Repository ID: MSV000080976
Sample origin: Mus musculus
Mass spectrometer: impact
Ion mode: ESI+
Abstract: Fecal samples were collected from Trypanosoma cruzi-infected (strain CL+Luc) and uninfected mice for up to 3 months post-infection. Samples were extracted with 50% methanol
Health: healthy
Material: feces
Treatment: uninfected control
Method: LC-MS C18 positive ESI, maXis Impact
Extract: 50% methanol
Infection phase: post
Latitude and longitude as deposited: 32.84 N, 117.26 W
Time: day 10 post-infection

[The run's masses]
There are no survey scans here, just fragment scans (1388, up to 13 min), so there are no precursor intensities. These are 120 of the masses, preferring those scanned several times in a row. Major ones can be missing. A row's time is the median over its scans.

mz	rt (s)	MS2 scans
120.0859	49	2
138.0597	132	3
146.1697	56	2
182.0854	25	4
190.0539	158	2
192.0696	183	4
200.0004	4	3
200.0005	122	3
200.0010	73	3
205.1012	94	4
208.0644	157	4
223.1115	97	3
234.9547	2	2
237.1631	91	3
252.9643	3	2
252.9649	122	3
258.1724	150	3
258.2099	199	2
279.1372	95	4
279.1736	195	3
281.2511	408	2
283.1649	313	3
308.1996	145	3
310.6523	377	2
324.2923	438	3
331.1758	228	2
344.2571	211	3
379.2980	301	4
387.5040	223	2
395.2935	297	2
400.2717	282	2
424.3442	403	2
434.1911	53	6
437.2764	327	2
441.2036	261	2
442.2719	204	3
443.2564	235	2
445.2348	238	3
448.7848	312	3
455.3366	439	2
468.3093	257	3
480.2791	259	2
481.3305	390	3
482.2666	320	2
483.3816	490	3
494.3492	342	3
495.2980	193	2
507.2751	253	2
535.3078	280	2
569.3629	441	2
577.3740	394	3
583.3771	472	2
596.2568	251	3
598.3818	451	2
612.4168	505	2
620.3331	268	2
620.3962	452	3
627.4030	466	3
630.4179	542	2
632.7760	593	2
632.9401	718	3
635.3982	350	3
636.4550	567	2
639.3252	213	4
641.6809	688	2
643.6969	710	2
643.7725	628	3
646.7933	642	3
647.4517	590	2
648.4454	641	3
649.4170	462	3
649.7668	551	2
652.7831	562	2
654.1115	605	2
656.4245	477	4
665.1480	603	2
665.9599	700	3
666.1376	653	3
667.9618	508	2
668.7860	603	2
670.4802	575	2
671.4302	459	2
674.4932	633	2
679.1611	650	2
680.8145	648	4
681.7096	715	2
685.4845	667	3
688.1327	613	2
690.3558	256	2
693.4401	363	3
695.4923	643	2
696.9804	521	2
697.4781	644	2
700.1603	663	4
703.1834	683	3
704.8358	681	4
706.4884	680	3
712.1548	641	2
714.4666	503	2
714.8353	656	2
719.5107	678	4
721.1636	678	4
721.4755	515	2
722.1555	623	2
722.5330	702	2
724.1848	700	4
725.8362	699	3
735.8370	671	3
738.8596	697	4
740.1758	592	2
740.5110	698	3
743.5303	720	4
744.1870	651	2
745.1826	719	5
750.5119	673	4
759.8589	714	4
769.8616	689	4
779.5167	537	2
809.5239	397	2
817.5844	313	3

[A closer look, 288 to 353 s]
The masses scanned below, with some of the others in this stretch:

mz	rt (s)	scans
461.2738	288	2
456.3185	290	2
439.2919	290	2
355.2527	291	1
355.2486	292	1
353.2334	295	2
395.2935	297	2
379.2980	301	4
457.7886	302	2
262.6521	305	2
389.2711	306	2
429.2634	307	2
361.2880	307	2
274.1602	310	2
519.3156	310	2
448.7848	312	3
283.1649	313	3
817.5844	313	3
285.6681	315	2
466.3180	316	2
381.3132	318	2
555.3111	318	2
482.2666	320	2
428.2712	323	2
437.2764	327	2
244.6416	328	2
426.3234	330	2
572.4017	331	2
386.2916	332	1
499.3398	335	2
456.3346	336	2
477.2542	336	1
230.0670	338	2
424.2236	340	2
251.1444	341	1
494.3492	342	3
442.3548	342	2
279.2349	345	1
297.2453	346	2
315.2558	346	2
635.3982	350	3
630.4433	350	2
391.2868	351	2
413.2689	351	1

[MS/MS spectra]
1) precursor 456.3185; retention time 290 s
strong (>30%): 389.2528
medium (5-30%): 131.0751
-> Tentative composition C21H46NO9+. A better scan would help confirm this.

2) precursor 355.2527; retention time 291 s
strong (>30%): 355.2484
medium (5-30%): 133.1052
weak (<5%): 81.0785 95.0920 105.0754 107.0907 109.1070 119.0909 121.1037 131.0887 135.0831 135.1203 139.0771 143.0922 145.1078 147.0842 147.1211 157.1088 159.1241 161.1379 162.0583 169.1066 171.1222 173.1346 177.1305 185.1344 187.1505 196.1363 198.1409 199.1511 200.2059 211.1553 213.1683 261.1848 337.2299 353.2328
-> Tentative composition C20H35O5+.

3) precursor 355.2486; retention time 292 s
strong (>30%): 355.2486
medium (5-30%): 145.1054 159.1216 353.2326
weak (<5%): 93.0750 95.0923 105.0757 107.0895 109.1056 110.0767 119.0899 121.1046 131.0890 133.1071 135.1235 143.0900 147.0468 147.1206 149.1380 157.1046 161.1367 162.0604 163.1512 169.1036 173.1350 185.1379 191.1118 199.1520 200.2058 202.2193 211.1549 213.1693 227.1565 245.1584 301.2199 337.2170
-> Ion formula C20H35O5+; adduct and structure open. A better scan would help confirm this.

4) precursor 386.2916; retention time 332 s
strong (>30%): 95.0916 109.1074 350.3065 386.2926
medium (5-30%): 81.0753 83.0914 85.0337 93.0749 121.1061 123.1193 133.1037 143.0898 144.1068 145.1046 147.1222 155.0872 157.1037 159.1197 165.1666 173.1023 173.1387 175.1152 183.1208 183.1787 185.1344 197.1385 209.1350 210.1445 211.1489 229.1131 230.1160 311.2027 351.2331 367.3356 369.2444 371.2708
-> Tentative composition C21H40NO5+. A better scan would help confirm this. Some main peaks are unassigned, so the spectrum may be mixed.

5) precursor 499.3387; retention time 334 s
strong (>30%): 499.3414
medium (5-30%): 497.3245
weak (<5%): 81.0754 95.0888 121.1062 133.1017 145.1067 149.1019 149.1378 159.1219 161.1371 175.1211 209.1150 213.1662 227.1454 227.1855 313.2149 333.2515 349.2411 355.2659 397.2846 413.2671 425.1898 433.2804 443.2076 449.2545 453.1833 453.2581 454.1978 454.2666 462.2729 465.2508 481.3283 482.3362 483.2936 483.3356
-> Mass differences fit H2O to 481.3283. Low-mass fragments fit 133.1017 C10H13+. Candidate ion formulas, none certain: C26H47N2O7+, score 0.35.

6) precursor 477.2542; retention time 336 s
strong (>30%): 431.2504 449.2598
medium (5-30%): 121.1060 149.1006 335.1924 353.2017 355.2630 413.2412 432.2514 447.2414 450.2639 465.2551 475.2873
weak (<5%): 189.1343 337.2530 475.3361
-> Mass differences fit CO to 449.2598, CH2O2 to 431.2504. Candidate ion formulas, none certain: C24H37N4O4S+, score 0.10.

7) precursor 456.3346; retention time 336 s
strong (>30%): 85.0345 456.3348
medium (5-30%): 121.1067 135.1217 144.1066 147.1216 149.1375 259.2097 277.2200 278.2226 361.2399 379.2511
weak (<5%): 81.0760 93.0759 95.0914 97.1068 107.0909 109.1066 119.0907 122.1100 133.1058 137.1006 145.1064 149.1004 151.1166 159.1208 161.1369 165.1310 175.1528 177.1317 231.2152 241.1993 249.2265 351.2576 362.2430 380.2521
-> Tentative composition C25H46NO6+. Some main peaks are unassigned, so the spectrum may be mixed.

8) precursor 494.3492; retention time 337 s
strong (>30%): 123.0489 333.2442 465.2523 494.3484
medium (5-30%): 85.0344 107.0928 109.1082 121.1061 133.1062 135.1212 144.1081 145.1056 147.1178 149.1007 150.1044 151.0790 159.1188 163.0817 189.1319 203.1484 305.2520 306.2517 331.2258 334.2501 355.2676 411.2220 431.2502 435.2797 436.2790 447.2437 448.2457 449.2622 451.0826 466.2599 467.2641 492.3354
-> Tentative composition C28H48NO6+.

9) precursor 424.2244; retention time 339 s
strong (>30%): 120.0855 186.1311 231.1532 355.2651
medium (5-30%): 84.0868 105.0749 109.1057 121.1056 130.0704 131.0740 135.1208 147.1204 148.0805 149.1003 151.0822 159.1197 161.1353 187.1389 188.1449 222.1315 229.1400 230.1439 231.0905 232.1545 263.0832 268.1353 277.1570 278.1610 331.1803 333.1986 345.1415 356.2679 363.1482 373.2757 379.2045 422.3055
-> Ion formula C24H30N3O4+; adduct and structure open. A better scan would help confirm this. Some main peaks are unassigned, so the spectrum may be mixed.

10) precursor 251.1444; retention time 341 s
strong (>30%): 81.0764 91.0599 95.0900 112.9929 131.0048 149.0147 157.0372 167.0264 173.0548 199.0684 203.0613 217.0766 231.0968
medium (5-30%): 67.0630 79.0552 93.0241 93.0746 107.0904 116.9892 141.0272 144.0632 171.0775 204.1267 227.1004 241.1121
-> Low-mass fragments fit 79.0552 C6H7+.

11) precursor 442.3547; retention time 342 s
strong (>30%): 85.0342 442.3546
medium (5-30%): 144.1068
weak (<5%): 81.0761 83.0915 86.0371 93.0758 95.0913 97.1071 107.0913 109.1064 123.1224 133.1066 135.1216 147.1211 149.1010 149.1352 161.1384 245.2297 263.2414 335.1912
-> Tentative composition C25H48NO5+.

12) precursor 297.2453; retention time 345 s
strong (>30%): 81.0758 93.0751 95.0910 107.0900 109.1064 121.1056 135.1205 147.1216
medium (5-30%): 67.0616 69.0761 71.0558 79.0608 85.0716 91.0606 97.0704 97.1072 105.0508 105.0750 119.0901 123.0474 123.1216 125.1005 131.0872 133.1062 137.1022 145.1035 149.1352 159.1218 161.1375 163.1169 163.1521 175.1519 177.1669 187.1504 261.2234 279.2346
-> Ion formula C18H33O3+; adduct and structure open. Some main peaks are unassigned, so the spectrum may be mixed.

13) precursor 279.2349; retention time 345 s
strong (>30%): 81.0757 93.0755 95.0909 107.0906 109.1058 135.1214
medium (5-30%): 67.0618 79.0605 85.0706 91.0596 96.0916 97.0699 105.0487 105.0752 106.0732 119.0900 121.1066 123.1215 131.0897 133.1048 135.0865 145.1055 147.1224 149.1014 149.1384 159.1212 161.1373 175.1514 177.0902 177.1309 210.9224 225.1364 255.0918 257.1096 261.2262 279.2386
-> Ion formula C18H31O2+; adduct and structure open. Some main peaks are unassigned, so the spectrum may be mixed.

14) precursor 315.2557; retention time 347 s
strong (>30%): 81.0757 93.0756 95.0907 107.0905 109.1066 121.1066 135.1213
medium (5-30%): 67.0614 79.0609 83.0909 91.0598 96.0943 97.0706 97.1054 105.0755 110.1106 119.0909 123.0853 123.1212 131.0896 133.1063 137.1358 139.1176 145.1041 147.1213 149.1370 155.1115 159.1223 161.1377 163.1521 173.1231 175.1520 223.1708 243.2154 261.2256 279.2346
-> Ion C18H35O4+, likely [M+H]+ of C18H34O4; structure open. Some main peaks are unassigned, so the spectrum may be mixed.

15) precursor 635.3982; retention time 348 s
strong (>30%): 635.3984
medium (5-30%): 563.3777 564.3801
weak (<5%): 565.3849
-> Tentative composition C30H60NaO12+. Another ion of the same compound would help confirm this. Estimated probability 0.70.
Peaks:
- m/z 635.3984 C30H60NaO12+ (precursor)
- m/z 563.3777 C27H56NaO10+ (loss of C3H4O2)

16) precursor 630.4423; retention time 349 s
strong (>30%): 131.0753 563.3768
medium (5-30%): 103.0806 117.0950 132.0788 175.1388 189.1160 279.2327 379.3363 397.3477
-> Tentative composition C30H64NO12+. A better scan would help confirm this.

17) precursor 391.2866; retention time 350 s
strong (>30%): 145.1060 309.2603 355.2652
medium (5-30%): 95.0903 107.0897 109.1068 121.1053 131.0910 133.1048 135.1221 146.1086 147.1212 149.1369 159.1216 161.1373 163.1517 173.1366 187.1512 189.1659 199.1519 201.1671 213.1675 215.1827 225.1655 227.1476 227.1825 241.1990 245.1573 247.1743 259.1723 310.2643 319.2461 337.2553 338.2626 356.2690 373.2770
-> Ion formula C24H39O4+; adduct and structure open. A better scan would help confirm this. Some main peaks are unassigned, so the spectrum may be mixed.

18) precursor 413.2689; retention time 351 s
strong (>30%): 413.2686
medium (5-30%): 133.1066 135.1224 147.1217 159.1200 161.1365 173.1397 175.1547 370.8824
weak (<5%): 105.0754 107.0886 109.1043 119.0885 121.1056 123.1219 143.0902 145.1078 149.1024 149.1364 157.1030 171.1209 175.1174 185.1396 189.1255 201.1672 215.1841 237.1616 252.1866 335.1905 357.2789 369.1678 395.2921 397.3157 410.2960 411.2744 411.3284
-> Tentative composition C24H38NaO4+.

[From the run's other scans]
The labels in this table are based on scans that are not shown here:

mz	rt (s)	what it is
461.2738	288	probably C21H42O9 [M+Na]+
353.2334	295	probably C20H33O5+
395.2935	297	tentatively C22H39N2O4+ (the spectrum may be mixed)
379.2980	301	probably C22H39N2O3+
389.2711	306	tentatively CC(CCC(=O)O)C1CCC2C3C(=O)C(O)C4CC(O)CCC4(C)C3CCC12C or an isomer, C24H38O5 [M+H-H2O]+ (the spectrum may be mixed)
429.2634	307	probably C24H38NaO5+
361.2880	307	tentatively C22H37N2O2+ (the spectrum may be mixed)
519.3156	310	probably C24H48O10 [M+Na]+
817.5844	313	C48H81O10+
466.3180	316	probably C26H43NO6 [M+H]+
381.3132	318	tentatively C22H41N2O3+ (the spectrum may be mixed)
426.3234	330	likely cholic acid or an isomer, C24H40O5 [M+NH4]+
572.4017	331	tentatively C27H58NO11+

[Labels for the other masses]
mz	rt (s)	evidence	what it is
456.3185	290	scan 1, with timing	probably [M+NH4]+ of the molecule that gives 461.2738 (C21H42O9)
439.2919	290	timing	probably [M+H]+ of the molecule that gives 461.2738 (C21H42O9)
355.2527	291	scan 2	tentatively C20H35O5+
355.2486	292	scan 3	probably C20H35O5+
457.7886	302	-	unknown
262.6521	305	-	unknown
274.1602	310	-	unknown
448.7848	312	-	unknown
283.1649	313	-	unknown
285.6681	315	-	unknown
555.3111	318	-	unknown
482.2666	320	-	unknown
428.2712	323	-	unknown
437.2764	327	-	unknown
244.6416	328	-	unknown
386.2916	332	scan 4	tentatively C21H40NO5+ (the spectrum may be mixed)
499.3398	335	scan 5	unknown
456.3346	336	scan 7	tentatively C25H46NO6+ (the spectrum may be mixed)
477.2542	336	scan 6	unknown
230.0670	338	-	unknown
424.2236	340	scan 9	probably C24H30N3O4+ (the spectrum may be mixed)
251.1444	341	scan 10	unknown
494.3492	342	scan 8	tentatively C28H48NO6+
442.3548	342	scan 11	tentatively C25H48NO5+
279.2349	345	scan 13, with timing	probably [M+H-2H2O]+ of the molecule that gives 315.2558 (C18H34O4)
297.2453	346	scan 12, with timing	probably [M+H-H2O]+ of the molecule that gives 315.2558 (C18H34O4)
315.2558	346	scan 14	probably C18H34O4 [M+H]+ (the spectrum may be mixed)
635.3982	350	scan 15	tentatively C30H60NaO12+
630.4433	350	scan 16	tentatively C30H64NO12+
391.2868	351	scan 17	probably C24H39O4+ (the spectrum may be mixed)
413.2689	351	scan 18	tentatively C24H38NaO4+

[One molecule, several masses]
- At 288 s, 3 masses probably come from one molecule, C21H42O9: 461.2738 [M+Na]+, 439.2919 [M+H]+ and 456.3185 [M+NH4]+.
- At 346 s, 3 masses probably come from one molecule, C18H34O4: 315.2558 [M+H]+, 297.2453 [M+H-H2O]+ and 279.2349 [M+H-2H2O]+.